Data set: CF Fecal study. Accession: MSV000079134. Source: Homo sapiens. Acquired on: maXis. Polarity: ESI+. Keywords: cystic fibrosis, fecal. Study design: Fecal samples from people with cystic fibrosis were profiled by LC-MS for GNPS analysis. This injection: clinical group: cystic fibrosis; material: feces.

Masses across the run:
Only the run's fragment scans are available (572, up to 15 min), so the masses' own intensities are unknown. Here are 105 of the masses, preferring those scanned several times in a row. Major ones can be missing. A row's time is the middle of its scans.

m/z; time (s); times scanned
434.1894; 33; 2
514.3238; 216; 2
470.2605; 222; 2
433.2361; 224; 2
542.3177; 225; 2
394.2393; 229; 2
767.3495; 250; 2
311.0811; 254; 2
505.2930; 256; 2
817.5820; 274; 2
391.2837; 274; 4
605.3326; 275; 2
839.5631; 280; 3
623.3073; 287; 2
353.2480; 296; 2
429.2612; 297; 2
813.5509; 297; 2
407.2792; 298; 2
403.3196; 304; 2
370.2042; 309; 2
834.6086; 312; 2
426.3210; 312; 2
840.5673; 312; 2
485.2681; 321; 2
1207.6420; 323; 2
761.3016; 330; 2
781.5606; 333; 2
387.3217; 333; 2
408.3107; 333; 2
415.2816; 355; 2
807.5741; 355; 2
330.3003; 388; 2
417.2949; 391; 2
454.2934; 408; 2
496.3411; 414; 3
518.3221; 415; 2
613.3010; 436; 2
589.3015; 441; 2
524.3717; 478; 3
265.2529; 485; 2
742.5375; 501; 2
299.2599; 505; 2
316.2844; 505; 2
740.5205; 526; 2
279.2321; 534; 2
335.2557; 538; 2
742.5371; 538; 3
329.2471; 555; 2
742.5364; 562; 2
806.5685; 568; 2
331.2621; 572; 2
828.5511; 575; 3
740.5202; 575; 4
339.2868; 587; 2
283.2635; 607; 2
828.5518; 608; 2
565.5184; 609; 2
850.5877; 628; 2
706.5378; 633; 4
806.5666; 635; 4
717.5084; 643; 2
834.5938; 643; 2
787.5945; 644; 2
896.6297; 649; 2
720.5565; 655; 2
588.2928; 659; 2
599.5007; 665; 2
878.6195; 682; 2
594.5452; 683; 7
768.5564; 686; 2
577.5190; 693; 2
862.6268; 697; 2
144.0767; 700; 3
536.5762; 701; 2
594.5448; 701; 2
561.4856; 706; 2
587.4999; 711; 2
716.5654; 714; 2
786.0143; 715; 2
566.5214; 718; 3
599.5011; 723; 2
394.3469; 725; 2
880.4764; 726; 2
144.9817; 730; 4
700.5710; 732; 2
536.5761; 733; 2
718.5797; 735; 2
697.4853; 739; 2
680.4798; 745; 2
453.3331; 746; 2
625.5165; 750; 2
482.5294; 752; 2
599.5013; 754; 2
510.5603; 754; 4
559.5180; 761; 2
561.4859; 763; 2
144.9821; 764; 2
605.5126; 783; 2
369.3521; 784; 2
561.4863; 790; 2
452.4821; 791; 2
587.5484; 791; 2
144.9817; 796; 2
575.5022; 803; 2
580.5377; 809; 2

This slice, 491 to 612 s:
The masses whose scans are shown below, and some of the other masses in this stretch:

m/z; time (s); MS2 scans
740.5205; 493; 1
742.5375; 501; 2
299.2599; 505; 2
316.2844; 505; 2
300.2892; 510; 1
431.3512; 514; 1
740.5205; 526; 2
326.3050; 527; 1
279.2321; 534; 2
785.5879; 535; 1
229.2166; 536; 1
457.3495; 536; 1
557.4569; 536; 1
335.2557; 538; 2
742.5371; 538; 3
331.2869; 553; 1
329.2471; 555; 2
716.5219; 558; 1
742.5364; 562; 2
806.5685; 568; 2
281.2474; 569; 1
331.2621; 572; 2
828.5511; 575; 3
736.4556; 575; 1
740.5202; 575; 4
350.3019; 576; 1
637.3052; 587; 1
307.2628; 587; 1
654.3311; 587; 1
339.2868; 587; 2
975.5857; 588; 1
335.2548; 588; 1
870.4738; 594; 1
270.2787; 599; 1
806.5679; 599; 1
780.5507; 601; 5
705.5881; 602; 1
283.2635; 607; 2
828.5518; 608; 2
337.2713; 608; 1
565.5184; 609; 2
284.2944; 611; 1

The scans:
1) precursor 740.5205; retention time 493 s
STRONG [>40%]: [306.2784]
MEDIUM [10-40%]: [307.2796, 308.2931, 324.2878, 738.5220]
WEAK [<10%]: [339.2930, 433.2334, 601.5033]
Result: [M+H]+ of C41H74NO8P; a weak lead is LNAPE 18:2/N-18:2, CCCCCC=CCC=CCCCCCCCC(=O)NCCOP(=O)(O)OCC(O)COC(=O)CCCCCCCC=CCC=CCCCCC or something close to it. Confidence 0.59.
Annotated peaks: 306.2784 C20H36NO+ | 308.2931 C20H38NO+ | 324.2878 C20H38NO2+ | 433.2334 C21H38O7P+

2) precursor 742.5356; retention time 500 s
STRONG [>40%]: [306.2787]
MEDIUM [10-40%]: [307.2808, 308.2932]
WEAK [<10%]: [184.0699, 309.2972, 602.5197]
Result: Tentative composition C41H77NO8P+. Confidence 0.68. Class: Glycerophospholipids.
Annotated peaks: 306.2787 C20H36NO+ | 308.2932 C20H38NO+

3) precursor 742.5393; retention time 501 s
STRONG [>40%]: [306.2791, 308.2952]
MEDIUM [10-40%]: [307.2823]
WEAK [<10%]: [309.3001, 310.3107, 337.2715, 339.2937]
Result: Likely LNAPE 18:1/N-18:2, CCCCCC=CCC=CCCCCCCCC(=O)NCCOP(=O)(O)OCC(O)COC(=O)CCCCCCCC=CCCCCCCCC or a close isomer (C41H76NO8P, [M+H]+). Confidence 0.78. Class: Glycerophospholipids.
Structure candidates for C41H76NO8P [M+H]+, most likely first: LNAPE 18:1/N-18:2, CCCCCC=CCC=CCCCCCCCC(=O)NCCOP(=O)(O)OCC(O)COC(=O)CCCCCCCC=CCCCCCCCC (0.27) | other (0.73)
Annotated peaks: 306.2791 C20H36NO+ | 308.2952 C20H38NO+ | 310.3107 C20H40NO+ | 337.2715 C21H37O3+

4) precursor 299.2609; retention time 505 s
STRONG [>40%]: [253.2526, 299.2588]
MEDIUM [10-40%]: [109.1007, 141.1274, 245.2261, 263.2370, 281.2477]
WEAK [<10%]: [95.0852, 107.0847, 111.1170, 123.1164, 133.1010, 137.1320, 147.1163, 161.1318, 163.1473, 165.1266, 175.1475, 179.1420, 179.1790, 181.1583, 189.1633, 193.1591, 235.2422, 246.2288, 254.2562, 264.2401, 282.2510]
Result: Low-mass fragments fit 95.0852 C7H11+. No confident formula. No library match.

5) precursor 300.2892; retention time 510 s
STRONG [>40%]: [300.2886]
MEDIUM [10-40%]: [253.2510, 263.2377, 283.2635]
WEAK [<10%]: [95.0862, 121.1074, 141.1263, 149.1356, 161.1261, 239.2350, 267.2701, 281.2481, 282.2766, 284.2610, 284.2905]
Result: Ion formula C18H38NO2+; adduct and structure open.

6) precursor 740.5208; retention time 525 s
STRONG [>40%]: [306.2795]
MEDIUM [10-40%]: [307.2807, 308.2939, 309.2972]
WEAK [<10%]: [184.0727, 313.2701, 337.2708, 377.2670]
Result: [M+H]+ of C41H74NO8P; a weak lead is LNAPE 18:2/N-18:2, CCCCCC=CCC=CCCCCCCCC(=O)NCCOP(=O)(O)OCC(O)COC(=O)CCCCCCCC=CCC=CCCCCC or something close to it. Confidence 0.59.
Annotated peaks: 184.0727 C5H15NO4P+ | 306.2795 C20H36NO+ | 308.2939 C20H38NO+ | 337.2708 C21H37O3+ | 377.2670 C23H37O4+

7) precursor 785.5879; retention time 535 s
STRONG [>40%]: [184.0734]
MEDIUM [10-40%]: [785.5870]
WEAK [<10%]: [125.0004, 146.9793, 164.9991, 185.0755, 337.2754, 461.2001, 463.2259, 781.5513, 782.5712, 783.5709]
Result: Tentatively the lipid PC 36:3 (C44H82NO8P, [M+H]+). What was isolated is the M+1 isotope of that ion. Confidence 0.65.

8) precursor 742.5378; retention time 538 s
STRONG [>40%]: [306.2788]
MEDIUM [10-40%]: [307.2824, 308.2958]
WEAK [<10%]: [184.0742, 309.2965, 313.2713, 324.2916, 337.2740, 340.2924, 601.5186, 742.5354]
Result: Tentative composition C41H77NO8P+. Confidence 0.68. Class: Glycerophospholipids.
Annotated peaks: 306.2788 C20H36NO+ | 308.2958 C20H38NO+ | 337.2740 C21H37O3+ | 742.5354 C41H77NO8P+ (precursor)

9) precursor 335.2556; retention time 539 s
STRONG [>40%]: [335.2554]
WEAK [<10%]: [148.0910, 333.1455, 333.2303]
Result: Tentative composition C19H36NaO3+. Another ion of the same compound would help confirm this.

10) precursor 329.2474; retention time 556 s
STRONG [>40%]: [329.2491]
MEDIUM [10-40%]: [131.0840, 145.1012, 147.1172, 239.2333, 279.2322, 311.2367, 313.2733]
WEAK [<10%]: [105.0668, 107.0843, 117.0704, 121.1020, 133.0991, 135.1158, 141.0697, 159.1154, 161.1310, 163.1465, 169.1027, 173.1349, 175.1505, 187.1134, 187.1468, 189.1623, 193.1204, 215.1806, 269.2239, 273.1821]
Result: Ion formula C22H33O2+; adduct and structure open.

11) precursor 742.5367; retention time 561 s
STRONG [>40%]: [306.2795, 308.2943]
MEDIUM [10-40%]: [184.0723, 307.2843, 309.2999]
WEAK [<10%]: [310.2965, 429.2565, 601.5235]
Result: Tentative composition C41H77NO8P+. Confidence 0.68. Class: Glycerophospholipids.
Annotated peaks: 184.0723 C5H15NO4P+ | 306.2795 C20H36NO+ | 308.2943 C20H38NO+

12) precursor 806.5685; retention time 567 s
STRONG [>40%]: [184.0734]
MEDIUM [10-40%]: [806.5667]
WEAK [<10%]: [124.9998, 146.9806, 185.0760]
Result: Ion C46H81NO8P+, likely [M+H]+ of C46H80NO8P; structure open. Confidence 0.88. Class: Glycerophospholipids. This scan alone may not settle the call.
Annotated peaks: 184.0734 C5H15NO4P+ | 806.5667 C46H81NO8P+ (precursor)

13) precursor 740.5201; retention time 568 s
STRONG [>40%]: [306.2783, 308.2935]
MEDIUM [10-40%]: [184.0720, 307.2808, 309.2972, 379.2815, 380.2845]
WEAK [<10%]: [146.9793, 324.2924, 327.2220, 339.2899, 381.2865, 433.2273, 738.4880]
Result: [M+H]+ of C41H74NO8P; a weak lead is LNAPE 18:2/N-18:2, CCCCCC=CCC=CCCCCCCCC(=O)NCCOP(=O)(O)OCC(O)COC(=O)CCCCCCCC=CCC=CCCCCC or something close to it. Confidence 0.57.
Annotated peaks: 184.0720 C5H15NO4P+ | 306.2783 C20H36NO+ | 308.2935 C20H38NO+ | 379.2815 C23H39O4+

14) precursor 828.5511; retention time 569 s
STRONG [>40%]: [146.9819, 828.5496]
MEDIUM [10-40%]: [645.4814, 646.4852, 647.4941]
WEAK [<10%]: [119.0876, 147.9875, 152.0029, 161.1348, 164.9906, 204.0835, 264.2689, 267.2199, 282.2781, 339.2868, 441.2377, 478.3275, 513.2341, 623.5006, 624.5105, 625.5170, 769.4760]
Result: Ion formula C46H80NNaO8P+; adduct and structure open. Confidence 0.98. Class: Glycerophospholipids.
Annotated peaks: 146.9819 C2H5NaO4P+ | 204.0835 C6H15NNaO5+ | 264.2689 C18H34N+ | 282.2781 C18H36NO+ | 513.2341 C27H39NaO6P+ | 769.4760 C43H71NaO8P+ loss of C3H9N | 828.5496 C46H80NNaO8P+ (precursor)

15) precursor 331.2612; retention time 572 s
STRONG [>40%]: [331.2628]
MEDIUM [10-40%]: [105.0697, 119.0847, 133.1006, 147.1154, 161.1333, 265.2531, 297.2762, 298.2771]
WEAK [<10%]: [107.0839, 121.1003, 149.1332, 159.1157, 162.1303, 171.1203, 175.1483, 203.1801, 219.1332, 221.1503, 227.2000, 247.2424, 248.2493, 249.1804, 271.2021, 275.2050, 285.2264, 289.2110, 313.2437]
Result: Tentatively the lipid FA 22:5 (C22H34O2, [M+H]+).

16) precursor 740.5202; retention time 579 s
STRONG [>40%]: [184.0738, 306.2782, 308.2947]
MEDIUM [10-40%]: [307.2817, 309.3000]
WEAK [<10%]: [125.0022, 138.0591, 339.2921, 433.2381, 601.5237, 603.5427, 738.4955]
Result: Tentative composition C39H76NNaO8P+. Confidence 0.59.
Structure candidates for C39H76NO8P [M+Na]+, most likely first: CCCCCCC=CCCCCCCCCCC(=O)NCCOP(=O)(O)OCC(O)COC(=O)CCCCCCCCCCCCCCC (0.50) | other (0.50)
Annotated peaks: 306.2782 C20H36NO+ | 308.2947 C20H38NO+

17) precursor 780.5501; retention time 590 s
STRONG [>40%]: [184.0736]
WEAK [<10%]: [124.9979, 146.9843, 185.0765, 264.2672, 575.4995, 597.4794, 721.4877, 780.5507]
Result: Tentative composition C44H79NO8P+. This scan alone may not settle the call. Confidence 0.63.
Annotated peaks: 146.9843 C4H4O4P+ | 184.0736 C5H15NO4P+ | 264.2672 C18H34N+ | 575.4995 C37H67O4+ | 780.5507 C44H79NO8P+ (precursor)

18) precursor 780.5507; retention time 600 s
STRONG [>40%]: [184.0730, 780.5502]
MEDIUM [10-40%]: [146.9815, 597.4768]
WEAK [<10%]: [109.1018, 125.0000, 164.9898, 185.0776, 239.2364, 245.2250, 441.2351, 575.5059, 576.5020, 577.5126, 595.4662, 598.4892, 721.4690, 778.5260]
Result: Tentative composition C42H80NNaO8P+. Confidence 0.62. Class: Glycerophospholipids.
Annotated peaks: 146.9815 C2H5NaO4P+ | 239.2364 C16H31O+ | 245.2250 C18H29+ | 441.2351 C21H39NaO6P+ | 598.4892 C33H70NNaO4P+ | 780.5502 C42H80NNaO8P+ (precursor)

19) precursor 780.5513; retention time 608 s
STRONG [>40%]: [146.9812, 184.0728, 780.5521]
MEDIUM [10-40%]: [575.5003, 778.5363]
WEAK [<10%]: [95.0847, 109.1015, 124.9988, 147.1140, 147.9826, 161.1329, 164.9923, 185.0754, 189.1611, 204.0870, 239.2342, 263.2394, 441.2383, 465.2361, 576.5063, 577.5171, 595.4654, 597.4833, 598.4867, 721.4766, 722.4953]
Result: Tentative composition C42H80NNaO8P+. Confidence 0.62. Class: Glycerophospholipids.
Annotated peaks: 146.9812 C2H5NaO4P+ | 465.2361 C23H39NaO6P+ | 721.4766 C39H71NaO8P+ loss of C3H9N | 780.5521 C42H80NNaO8P+ (precursor)

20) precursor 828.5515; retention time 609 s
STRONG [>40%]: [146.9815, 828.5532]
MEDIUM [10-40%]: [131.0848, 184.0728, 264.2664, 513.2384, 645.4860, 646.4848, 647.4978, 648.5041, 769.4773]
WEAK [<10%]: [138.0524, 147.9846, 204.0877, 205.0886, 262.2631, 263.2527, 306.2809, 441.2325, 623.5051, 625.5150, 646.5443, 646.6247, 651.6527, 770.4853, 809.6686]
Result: Likely the lipid PC O-38:7;O (C46H80NO8P, [M+Na]+). Confidence 0.76.
Annotated peaks: 131.0848 C10H11+ | 138.0524 C5H9NNaO2+ | 146.9815 C2H5NaO4P+ | 513.2384 C27H39NaO6P+ | 648.5041 C37H72NNaO4P+ | 769.4773 C43H71NaO8P+ loss of C3H9N | 828.5532 C46H80NNaO8P+ (precursor)

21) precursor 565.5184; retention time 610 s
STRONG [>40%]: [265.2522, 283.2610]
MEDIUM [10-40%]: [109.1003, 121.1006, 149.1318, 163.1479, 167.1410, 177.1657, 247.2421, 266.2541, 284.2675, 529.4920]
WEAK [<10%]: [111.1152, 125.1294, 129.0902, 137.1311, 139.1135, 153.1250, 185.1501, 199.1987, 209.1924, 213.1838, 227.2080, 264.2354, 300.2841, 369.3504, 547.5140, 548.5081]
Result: Ion formula C36H69O4+; adduct and structure open. Confidence 0.98. Class: Fatty Acyls. This scan alone may not settle the call.
Annotated peaks: 109.1003 C8H13+ | 121.1006 C9H13+ | 129.0902 C7H13O2+ | 137.1311 C10H17+ | 149.1318 C11H17+ | 163.1479 C12H19+ | 213.1838 C13H25O2+ | 247.2421 C18H31+ | 265.2522 C18H33O+ | 283.2610 C18H35O2+

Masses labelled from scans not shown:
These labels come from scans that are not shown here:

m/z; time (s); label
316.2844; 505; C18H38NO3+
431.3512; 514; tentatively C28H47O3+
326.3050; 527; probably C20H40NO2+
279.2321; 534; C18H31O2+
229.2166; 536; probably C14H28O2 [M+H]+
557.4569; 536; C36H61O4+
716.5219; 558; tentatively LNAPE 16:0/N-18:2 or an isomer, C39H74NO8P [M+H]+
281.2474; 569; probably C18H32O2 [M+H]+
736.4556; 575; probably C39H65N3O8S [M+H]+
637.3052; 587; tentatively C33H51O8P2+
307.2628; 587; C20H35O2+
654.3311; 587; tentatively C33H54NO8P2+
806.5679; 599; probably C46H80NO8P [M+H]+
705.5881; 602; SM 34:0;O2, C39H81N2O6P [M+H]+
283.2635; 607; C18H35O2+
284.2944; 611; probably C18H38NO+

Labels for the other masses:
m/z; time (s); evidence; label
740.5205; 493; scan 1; tentatively LNAPE 18:2/N-18:2 or an isomer, C41H74NO8P [M+H]+
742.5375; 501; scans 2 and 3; likely LNAPE 18:1/N-18:2 or an isomer, C41H76NO8P [M+H]+
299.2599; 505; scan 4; unassigned
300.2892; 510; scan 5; probably C18H38NO2+
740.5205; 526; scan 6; tentatively LNAPE 18:2/N-18:2 or an isomer, C41H74NO8P [M+H]+
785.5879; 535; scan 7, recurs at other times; perhaps an isotope peak of C44H83NO8P+ (perhaps background, or a peak's tail)
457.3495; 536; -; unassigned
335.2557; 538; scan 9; tentatively C19H36NaO3+
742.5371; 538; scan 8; tentatively C41H77NO8P+
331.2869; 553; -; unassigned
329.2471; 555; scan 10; probably C22H33O2+
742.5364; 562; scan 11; tentatively C41H77NO8P+
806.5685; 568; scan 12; probably C46H80NO8P [M+H]+
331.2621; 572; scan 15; tentatively FA 22:5, C22H34O2 [M+H]+
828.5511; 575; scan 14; C46H80NNaO8P+
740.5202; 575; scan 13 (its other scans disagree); tentatively LNAPE 18:2/N-18:2 or an isomer, C41H74NO8P [M+H]+
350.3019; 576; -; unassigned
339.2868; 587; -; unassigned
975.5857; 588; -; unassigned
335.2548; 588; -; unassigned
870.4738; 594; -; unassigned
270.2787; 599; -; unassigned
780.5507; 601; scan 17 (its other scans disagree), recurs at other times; tentatively C44H79NO8P+ (perhaps background, or a peak's tail)
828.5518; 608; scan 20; likely PC O-38:7;O, C46H80NO8P [M+Na]+
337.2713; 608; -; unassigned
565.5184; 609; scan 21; probably C36H69O4+